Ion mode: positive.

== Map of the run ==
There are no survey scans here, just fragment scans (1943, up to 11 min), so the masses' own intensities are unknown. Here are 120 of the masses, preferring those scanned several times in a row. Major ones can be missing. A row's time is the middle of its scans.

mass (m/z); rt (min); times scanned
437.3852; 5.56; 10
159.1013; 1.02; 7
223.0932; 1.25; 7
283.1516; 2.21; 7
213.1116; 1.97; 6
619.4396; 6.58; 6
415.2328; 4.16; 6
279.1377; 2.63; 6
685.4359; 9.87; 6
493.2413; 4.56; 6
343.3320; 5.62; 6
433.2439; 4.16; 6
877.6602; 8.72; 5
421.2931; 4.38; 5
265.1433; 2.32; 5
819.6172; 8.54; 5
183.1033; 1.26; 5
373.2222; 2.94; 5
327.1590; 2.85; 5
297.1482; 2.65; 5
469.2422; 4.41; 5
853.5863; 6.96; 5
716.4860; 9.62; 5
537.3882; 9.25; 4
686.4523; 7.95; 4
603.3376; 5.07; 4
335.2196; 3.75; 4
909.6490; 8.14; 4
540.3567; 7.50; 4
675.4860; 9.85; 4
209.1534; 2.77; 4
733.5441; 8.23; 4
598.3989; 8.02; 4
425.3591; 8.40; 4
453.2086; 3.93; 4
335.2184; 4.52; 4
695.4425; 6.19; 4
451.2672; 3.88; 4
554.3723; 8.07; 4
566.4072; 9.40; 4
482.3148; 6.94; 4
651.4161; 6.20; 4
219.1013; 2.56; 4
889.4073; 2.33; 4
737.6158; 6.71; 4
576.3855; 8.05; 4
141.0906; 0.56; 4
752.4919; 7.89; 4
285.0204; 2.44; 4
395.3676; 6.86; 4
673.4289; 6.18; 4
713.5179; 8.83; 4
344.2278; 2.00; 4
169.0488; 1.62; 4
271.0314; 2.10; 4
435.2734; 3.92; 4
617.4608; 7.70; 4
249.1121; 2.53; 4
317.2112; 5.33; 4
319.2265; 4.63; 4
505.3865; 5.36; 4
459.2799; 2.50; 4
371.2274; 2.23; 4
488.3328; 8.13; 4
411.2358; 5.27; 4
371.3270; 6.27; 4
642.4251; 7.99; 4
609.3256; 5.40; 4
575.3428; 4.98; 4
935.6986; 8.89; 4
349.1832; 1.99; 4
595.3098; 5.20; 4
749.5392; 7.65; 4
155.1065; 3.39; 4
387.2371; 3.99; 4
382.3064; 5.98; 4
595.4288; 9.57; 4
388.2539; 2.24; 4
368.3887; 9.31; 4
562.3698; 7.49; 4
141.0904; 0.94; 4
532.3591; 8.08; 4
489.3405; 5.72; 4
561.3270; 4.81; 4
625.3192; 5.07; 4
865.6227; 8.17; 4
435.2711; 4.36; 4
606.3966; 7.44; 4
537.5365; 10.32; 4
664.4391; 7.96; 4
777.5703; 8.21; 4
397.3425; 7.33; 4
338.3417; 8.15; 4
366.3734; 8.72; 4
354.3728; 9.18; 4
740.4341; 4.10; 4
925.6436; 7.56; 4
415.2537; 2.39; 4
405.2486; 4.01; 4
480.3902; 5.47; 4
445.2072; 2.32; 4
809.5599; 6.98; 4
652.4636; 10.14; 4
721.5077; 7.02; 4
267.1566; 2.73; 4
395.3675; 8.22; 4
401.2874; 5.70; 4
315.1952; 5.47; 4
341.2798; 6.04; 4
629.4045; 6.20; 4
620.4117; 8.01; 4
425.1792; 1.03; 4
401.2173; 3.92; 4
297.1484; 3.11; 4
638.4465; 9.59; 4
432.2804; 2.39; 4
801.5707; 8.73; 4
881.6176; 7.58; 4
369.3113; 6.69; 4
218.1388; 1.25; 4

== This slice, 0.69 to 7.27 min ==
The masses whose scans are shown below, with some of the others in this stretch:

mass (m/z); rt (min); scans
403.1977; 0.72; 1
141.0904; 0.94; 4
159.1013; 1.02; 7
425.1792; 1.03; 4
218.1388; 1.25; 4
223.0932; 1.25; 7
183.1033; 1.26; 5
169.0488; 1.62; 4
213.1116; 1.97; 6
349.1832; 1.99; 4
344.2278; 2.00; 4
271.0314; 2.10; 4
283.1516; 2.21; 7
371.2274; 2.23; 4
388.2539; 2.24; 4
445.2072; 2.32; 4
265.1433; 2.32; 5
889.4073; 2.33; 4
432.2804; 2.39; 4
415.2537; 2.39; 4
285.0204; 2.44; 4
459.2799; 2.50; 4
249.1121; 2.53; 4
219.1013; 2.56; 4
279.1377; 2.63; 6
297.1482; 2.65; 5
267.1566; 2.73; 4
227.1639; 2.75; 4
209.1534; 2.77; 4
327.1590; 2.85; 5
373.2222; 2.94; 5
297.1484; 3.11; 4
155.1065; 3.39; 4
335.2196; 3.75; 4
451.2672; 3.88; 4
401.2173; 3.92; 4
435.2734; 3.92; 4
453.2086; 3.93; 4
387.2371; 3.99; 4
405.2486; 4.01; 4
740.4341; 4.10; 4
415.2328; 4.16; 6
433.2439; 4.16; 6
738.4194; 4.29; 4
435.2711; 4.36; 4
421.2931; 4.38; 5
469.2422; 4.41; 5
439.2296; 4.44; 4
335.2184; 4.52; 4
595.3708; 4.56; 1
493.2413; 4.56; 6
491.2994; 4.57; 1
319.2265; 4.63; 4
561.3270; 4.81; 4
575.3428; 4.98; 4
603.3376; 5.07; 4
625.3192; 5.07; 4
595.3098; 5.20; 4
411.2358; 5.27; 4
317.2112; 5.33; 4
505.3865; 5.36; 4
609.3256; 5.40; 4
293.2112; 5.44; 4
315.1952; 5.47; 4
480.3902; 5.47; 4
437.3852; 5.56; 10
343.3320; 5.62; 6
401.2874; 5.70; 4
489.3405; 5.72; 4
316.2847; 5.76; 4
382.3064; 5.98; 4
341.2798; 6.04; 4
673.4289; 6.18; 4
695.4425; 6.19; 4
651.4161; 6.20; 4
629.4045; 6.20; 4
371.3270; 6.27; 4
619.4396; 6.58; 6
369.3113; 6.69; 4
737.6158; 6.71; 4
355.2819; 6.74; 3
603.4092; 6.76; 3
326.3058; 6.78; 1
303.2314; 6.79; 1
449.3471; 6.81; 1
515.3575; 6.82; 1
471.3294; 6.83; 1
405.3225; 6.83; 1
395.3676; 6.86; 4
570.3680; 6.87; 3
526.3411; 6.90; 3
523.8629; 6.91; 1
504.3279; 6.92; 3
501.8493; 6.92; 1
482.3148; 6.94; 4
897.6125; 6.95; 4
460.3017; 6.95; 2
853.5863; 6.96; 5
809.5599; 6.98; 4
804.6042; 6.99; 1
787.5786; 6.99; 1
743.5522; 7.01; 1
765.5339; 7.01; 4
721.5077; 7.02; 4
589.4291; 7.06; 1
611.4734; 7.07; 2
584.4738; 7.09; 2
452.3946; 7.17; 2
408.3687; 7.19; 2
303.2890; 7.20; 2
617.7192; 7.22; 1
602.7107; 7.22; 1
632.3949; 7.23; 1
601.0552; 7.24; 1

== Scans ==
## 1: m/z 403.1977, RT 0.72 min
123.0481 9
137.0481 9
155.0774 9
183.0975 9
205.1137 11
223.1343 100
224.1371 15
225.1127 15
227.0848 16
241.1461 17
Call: Tentative composition C19H31O9+. This scan alone may not settle the call.

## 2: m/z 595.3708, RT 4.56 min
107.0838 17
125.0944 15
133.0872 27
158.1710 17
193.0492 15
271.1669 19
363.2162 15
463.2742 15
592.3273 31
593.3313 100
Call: Not annotated.

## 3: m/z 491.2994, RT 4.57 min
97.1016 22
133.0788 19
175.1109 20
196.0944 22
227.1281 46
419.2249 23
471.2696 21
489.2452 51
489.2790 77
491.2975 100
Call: Small ions: 97.1016 C7H13+.

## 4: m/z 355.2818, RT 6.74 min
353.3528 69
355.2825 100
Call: The ion is C19H40NaO4+. This ion alone may not settle the call.

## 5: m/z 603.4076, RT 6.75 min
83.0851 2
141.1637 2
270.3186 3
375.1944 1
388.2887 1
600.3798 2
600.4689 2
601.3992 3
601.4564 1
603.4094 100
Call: Tentative composition C30H60NaO10+. This ion alone may not settle the call.

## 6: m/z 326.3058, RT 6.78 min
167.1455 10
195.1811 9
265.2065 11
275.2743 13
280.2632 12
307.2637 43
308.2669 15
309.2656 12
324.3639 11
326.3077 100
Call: Losses from the precursor: C2H6O to 280.2632.

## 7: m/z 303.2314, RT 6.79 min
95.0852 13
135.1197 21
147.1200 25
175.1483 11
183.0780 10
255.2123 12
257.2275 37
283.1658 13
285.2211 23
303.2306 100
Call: The ion is C20H31O2+.

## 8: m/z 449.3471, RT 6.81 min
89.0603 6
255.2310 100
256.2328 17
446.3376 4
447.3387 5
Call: [M+H]+ of C24H48O7; a weak lead is CCCCCCCCCCCCCC(=O)OCCOCCOCCOCCOCCO or something close to it.
Peak formulas, by exact mass: 255.2310 C16H31O2+ (loss of C8H18O5)

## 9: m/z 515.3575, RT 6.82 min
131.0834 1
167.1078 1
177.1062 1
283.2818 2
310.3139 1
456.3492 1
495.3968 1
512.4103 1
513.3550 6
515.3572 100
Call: Tentative composition C26H52NaO8+. This scan alone may not settle the call.

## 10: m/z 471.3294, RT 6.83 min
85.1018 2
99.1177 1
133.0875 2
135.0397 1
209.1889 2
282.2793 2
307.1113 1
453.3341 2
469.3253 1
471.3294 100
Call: Elutes with scan 8, and together they fit one molecule, C24H48O7, as [M+H]+ there and [M+Na]+ here. So this ion is probably C24H48NaO7+.

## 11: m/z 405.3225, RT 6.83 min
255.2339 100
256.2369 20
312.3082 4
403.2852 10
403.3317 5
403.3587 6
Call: Tentative composition C22H45O6+. This scan alone may not settle the call.

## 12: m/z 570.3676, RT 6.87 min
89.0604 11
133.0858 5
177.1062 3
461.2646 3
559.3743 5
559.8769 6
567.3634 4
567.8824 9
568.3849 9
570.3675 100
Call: Small ions: 133.0858 C6H13O3+.

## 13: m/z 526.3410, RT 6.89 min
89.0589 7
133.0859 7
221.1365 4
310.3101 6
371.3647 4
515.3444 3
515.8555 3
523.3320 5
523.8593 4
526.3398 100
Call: Small ions: 133.0859 C6H13O3+, 89.0589 C4H9O2+.

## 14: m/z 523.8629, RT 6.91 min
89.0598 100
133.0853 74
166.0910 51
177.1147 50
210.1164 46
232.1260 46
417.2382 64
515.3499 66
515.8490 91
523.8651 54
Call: Small ions: 89.0598 C4H9O2+.

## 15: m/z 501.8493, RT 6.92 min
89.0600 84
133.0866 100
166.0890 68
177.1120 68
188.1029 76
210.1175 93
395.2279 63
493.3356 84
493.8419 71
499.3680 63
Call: Small ions: 89.0600 C4H9O2+.

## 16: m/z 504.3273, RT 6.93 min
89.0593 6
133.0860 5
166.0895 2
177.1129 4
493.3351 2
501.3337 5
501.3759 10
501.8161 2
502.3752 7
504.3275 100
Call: Small ions: 133.0860 C6H13O3+, 89.0593 C4H9O2+.

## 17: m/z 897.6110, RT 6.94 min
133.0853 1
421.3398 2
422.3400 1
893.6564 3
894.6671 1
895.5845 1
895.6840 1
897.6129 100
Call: Tentative composition C44H90NaO16+. This ion alone may not settle the call.

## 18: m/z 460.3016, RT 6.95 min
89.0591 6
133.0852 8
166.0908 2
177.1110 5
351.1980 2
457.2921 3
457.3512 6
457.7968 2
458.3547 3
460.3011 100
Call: Small ions: 89.0591 C4H9O2+.

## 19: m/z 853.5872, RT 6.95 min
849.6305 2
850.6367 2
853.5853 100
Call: Tentative composition C42H86NaO15+. This ion alone may not settle the call.

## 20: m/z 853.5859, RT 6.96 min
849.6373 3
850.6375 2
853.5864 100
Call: Tentative composition C42H86NaO15+. This ion alone may not settle the call.

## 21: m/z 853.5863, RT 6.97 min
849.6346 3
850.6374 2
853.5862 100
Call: Tentative composition C42H86NaO15+. This ion alone may not settle the call.

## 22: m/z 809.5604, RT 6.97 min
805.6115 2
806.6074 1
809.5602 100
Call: Tentative composition C40H82NaO14+. This ion alone may not settle the call.

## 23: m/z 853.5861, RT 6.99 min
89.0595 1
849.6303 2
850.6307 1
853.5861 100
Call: Tentative composition C42H86NaO15+. This ion alone may not settle the call.

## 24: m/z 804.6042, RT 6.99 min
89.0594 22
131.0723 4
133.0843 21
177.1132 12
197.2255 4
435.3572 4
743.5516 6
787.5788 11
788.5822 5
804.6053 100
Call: Likely formula C40H82O14 ([M+NH4]+, ion C40H86NO14+).
Peak formulas, by exact mass: 804.6053 precursor; 787.5788 C40H83O14+ (loss of NH3); 743.5516 C38H79O13+ (loss of C2H7NO); 197.2255 C14H29+; 89.0594 C4H9O2+
Ranked candidates for C40H82O14 [M+NH4]+: CCCCCCCCCCCCCCOCCOCCOCCOCCOCCOCCOCCOCCOCCOCCOCCOCCOCCO, p=0.40; other, p=0.60

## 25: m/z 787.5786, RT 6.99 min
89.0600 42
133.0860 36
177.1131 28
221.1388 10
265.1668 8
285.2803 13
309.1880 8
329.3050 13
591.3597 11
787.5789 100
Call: Elutes with scan 24, and together they fit one molecule, C40H82O14, as [M+NH4]+ there and [M+H]+ here. That would make the ion C40H83O14+.
Peak formulas, by exact mass: 787.5789 precursor; 591.3597 C26H55O14+ (loss of C14H28); 329.3050 C20H41O3+; 221.1388 C10H21O5+; 133.0860 C6H13O3+; 89.0600 C4H9O2+
Ranked candidates for C40H82O14 [M+H]+: CCCCCCCCCCCCCCOCCOCCOCCOCCOCCOCCOCCOCCOCCOCCOCCOCCOCCO, p=0.35; other, p=0.65

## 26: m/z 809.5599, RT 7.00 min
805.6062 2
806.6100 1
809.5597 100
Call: Comes out with scan 24, and together they fit one molecule, C40H82O14, as [M+NH4]+ there and [M+Na]+ here. That would make the ion C40H82NaO14+.

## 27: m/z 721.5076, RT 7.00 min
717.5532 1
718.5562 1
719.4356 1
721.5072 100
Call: The ion is C36H74NaO12+. This ion alone may not settle the call.

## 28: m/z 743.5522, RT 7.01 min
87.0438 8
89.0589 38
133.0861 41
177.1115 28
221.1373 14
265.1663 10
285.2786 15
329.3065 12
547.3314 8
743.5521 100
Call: Likely formula C38H78O13 ([M+H]+, ion C38H79O13+).
Peak formulas, by exact mass: 743.5521 precursor; 547.3314 C24H51O13+ (loss of C14H28); 285.2786 C18H37O2+; 221.1373 C10H21O5+; 177.1115 C8H17O4+; 133.0861 C6H13O3+; 89.0589 C4H9O2+; 87.0438 C4H7O2+
Ranked candidates for C38H78O13 [M+H]+: CCCCCCCCCCCCCCOCCOCCOCCOCCOCCOCCOCCOCCOCCOCCOCCOCCO, p=0.46; other, p=0.54

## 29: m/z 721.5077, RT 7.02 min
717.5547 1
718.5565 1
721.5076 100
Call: The ion is C36H74NaO12+. This ion alone may not settle the call.

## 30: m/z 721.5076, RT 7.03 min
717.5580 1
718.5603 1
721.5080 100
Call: The ion is C36H74NaO12+. This ion alone may not settle the call.

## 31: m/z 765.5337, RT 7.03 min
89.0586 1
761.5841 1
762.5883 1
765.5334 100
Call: Comes out with scan 28, and the two masses fit one molecule, C38H78O13, as [M+H]+ there and [M+Na]+ here. That would make the ion C38H78NaO13+.

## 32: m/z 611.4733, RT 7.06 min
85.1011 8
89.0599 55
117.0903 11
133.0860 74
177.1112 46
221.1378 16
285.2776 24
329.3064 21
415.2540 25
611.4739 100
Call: [M+H]+ of C32H66O10; probably CCCCCCCCCCCCCCOCCOCCOCCOCCOCCOCCOCCOCCOCCO or a near isomer. Likely class: Organooxygen compounds.
Peak formulas, by exact mass: 611.4739 precursor; 415.2540 C18H39O10+ (loss of C14H28); 285.2776 C18H37O2+; 221.1378 C10H21O5+; 177.1112 C8H17O4+; 133.0860 C6H13O3+; 117.0903 C6H13O2+; 89.0599 C4H9O2+; 85.1011 C6H13+

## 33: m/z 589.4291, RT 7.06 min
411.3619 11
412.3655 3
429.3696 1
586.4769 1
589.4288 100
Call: Tentative composition C30H62NaO9+. This ion alone may not settle the call.

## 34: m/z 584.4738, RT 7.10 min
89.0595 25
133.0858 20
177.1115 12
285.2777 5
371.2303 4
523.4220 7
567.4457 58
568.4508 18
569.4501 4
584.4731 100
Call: [M+NH4]+ of C30H62O9; a weak lead is CCCCCCCCCCCCCCOCCOCCOCCOCCOCCOCCOCCOCCO or something close to it.
Peak formulas, by exact mass: 584.4731 precursor; 567.4457 C30H63O9+ (loss of NH3); 523.4220 C28H59O8+ (loss of C2H7NO); 285.2777 C18H37O2+; 177.1115 C8H17O4+; 133.0858 C6H13O3+; 89.0595 C4H9O2+

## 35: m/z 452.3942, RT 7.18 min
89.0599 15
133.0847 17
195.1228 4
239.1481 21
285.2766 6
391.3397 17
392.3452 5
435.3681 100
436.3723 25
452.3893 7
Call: [M+NH4]+ of C24H50O6; a weak lead is CCCCCCCCCCCCCCOCCOCCOCCOCCOCCO or something close to it. Likely class: Organooxygen compounds.
Peak formulas, by exact mass: 452.3893 precursor; 435.3681 C24H51O6+ (loss of NH3); 391.3397 C22H47O5+ (loss of C2H7NO); 239.1481 C10H23O6+; 195.1228 C8H19O5+

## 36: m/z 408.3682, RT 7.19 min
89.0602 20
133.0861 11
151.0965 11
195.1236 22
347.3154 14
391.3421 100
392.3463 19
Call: [M+NH4]+ of C22H46O5; a weak lead is 2-[2-[2-(2-tetradecoxyethoxy)ethoxy]ethoxy]ethanol, CCCCCCCCCCCCCCOCCOCCOCCOCCO or something close to it.
Peak formulas, by exact mass: 391.3421 C22H47O5+ (loss of NH3); 347.3154 C20H43O4+ (loss of C2H7NO); 151.0965 C6H15O4+

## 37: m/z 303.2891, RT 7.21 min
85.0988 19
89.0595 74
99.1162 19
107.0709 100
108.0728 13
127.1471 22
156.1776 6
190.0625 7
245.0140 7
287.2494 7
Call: Tentative composition C18H39O3+. This scan alone may not settle the call.
Peak formulas, by exact mass: 127.1471 C9H19+ (loss of C9H20O3); 107.0709 C4H11O3+ (loss of C14H28); 99.1162 C7H15+
Ranked candidates for C18H38O3 [M+H]+: 2-(2-tetradecoxyethoxy)ethanol, CCCCCCCCCCCCCCOCCOCCO, p=0.10; 2-methoxy-3-tetradecoxypropan-1-ol, CCCCCCCCCCCCCCOCC(CO)OC, p=0.06; 2-(2-tetradecan-4-yloxyethoxy)ethanol, CCCCCCCCCCC(CCC)OCCOCCO, p=0.05; 2-(2-tetradecan-7-yloxyethoxy)ethanol, CCCCCCCC(CCCCCC)OCCOCCO, p=0.03; 2-[2-(8-ethyldodecan-6-yloxy)ethoxy]ethanol, CCCCCC(CC(CC)CCCC)OCCOCCO, p=0.03; other, p=0.73

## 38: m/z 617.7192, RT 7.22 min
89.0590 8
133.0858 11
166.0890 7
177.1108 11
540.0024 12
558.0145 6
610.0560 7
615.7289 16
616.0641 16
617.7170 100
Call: Reads as inorganic or metal-containing ion. This scan alone may not settle the call.

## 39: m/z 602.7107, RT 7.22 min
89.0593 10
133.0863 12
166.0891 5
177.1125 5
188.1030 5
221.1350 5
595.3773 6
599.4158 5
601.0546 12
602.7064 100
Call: Small ions: 133.0863 C6H13O3+, 89.0593 C4H9O2+.

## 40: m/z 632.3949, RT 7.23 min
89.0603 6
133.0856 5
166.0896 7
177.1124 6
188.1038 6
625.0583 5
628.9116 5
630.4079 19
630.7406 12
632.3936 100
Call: Small ions: 133.0856 C6H13O3+, 89.0603 C4H9O2+.

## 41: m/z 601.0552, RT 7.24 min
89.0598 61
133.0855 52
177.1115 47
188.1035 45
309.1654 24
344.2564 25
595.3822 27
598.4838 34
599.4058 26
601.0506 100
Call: Small ions: 89.0598 C4H9O2+.

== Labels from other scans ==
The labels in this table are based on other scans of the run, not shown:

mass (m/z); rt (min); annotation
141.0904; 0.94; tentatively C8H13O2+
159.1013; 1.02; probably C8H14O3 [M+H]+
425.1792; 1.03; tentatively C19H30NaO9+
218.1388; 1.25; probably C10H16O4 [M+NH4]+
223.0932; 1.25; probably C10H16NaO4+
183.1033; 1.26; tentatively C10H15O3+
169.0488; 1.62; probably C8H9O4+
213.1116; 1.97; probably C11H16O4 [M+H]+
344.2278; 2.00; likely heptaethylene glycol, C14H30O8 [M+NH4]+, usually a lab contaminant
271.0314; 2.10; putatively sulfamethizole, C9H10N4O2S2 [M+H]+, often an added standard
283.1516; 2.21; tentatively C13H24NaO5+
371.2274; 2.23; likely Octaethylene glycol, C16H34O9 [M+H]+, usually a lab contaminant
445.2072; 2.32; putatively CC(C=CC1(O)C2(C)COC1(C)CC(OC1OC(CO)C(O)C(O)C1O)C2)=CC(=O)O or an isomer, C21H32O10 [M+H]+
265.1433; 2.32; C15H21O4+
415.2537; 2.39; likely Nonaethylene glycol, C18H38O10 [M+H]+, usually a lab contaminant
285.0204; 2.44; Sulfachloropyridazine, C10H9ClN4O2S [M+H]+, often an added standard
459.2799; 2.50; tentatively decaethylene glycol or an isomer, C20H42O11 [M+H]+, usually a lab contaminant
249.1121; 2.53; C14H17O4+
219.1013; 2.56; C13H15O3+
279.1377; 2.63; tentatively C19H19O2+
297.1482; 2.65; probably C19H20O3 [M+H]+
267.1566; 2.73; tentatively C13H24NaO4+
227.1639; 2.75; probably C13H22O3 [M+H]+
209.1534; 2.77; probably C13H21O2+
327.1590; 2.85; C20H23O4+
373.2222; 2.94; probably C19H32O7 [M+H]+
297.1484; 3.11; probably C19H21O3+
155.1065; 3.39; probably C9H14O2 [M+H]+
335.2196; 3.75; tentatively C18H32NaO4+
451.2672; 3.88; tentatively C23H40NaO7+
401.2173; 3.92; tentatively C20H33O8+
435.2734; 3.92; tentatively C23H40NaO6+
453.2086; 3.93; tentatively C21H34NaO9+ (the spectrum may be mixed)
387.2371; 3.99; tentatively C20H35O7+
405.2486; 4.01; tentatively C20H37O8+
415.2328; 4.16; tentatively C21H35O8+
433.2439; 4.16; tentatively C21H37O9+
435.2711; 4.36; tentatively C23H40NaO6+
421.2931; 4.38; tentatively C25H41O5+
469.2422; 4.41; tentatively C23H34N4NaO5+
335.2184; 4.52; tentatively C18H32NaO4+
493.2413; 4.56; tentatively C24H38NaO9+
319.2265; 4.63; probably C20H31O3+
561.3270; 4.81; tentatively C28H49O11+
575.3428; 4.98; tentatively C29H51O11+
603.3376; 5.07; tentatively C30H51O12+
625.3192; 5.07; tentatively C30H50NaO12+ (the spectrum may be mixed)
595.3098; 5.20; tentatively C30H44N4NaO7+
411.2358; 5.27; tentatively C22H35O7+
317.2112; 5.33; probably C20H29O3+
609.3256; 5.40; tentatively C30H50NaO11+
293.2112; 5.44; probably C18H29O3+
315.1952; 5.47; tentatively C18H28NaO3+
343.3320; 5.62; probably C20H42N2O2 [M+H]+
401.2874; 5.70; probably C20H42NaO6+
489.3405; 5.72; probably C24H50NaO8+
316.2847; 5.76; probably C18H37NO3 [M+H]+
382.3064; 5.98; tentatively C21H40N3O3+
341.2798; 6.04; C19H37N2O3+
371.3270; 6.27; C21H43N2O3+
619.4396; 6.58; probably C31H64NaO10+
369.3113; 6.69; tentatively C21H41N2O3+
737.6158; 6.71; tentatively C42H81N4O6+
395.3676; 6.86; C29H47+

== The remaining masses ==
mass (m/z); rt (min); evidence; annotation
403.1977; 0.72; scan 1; tentatively C19H31O9+
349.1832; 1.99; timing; probably [M+Na]+ of the molecule that gives 344.2278 (likely heptaethylene glycol), usually a lab contaminant
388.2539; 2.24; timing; probably [M+NH4]+ of the molecule that gives 371.2274 (likely Octaethylene glycol), usually a lab contaminant
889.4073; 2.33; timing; probably [2M+H]+ of the molecule that gives 445.2072 (C21H32O10)
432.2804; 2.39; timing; probably [M+NH4]+ of the molecule that gives 415.2537 (likely Nonaethylene glycol), usually a lab contaminant
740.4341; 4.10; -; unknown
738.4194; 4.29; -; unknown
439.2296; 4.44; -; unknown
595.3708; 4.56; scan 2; unknown
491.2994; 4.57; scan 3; unknown
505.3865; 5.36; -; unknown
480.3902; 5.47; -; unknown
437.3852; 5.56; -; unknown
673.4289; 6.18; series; probably a PEG-type polymer or detergent, one of a series with steps of C2H4O
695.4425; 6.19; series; probably a PEG-type polymer or detergent, one of a series with steps of C2H4O
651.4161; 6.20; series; probably a PEG-type polymer or detergent, one of a series with steps of C2H4O
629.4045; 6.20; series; probably a PEG-type polymer or detergent, one of a series with steps of C2H4O
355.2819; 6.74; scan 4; probably C19H40NaO4+
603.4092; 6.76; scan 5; tentatively C30H60NaO10+
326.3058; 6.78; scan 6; unknown
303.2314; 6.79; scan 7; probably C20H31O2+
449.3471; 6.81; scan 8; tentatively CCCCCCCCCCCCCC(=O)OCCOCCOCCOCCOCCO or an isomer, C24H48O7 [M+H]+, usually a lab contaminant
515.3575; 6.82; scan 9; tentatively C26H52NaO8+
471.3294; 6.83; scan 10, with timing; probably [M+Na]+ of the molecule that gives 449.3471 (tentatively CCCCCCCCCCCCCC(=O)OCCOCCOCCOCCOCCO or an isomer), usually a lab contaminant
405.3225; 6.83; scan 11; tentatively C22H45O6+
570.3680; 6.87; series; probably a PEG-type polymer or detergent, one of a series with steps of C2H4O
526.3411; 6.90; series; probably a PEG-type polymer or detergent, one of a series with steps of C2H4O
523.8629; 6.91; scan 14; unknown
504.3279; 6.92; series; probably a PEG-type polymer or detergent, one of a series with steps of C2H4O
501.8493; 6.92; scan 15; unknown
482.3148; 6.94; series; probably a PEG-type polymer or detergent, one of a series with steps of C2H4O
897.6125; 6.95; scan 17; tentatively C44H90NaO16+
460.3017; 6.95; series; probably a PEG-type polymer or detergent, one of a series with steps of C2H4O
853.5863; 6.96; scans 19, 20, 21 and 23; tentatively C42H86NaO15+
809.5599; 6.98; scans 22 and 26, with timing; probably [M+Na]+ of the molecule that gives 787.5786 (C40H82O14), in a PEG-type series, so probably a contaminant
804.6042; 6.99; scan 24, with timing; probably [M+NH4]+ of the molecule that gives 787.5786 (C40H82O14), in a PEG-type series, so probably a contaminant
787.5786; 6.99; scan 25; probably C40H82O14 [M+H]+, in a PEG-type series, so probably a contaminant
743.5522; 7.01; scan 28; probably C38H78O13 [M+H]+, in a PEG-type series, so probably a contaminant
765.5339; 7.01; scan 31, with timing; probably [M+Na]+ of the molecule that gives 743.5522 (C38H78O13), in a PEG-type series, so probably a contaminant
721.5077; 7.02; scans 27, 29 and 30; probably C36H74NaO12+
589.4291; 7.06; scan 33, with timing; probably [M+Na]+ of the molecule that gives 584.4738 (tentatively CCCCCCCCCCCCCCOCCOCCOCCOCCOCCOCCOCCOCCO or an isomer), usually a lab contaminant
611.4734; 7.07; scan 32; likely CCCCCCCCCCCCCCOCCOCCOCCOCCOCCOCCOCCOCCOCCO or an isomer, C32H66O10 [M+H]+, usually a lab contaminant
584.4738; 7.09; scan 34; tentatively CCCCCCCCCCCCCCOCCOCCOCCOCCOCCOCCOCCOCCO or an isomer, C30H62O9 [M+NH4]+, usually a lab contaminant
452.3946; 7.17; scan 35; tentatively CCCCCCCCCCCCCCOCCOCCOCCOCCOCCO or an isomer, C24H50O6 [M+NH4]+, usually a lab contaminant
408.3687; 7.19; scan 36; tentatively 2-[2-[2-(2-tetradecoxyethoxy)ethoxy]ethoxy]ethanol or an isomer, C22H46O5 [M+NH4]+, usually a lab contaminant
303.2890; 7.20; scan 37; tentatively C18H39O3+
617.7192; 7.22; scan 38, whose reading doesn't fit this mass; unknown
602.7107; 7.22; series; probably a PEG-type polymer or detergent, one of a series with steps of C2H4O
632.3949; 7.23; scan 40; unknown
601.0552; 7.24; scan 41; unknown

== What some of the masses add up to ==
- At 2.00 min, 2 masses probably come from one molecule, likely heptaethylene glycol (C14H30O8), usually a lab contaminant: 344.2278 [M+NH4]+ and 349.1832 [M+Na]+.
- At 2.23 min, 2 masses probably come from one molecule, likely Octaethylene glycol (C16H34O9), usually a lab contaminant: 371.2274 [M+H]+ and 388.2539 [M+NH4]+.
- At 2.32 min, 2 masses probably come from one molecule, putatively CC(C=CC1(O)C2(C)COC1(C)CC(OC1OC(CO)C(O)C(O)C1O)C2)=CC(=O)O or an isomer (C21H32O10): 445.2072 [M+H]+ and 889.4073 [2M+H]+.
- At 2.39 min, 2 masses probably come from one molecule, likely Nonaethylene glycol (C18H38O10), usually a lab contaminant: 415.2537 [M+H]+ and 432.2804 [M+NH4]+.
- At 6.81 min, 2 masses probably come from one molecule, tentatively CCCCCCCCCCCCCC(=O)OCCOCCOCCOCCOCCO or an isomer (C24H48O7), usually a lab contaminant: 449.3471 [M+H]+ and 471.3294 [M+Na]+.
- At 6.99 min, 3 masses probably come from one molecule, C40H82O14, in a PEG-type series, so probably a contaminant: 787.5786 [M+H]+, 809.5599 [M+Na]+ and 804.6042 [M+NH4]+.
- At 7.01 min, 2 masses probably come from one molecule, C38H78O13, in a PEG-type series, so probably a contaminant: 743.5522 [M+H]+ and 765.5339 [M+Na]+.
- At 7.09 min, 2 masses probably come from one molecule, tentatively CCCCCCCCCCCCCCOCCOCCOCCOCCOCCOCCOCCOCCO or an isomer (C30H62O9), usually a lab contaminant: 584.4738 [M+NH4]+ and 589.4291 [M+Na]+.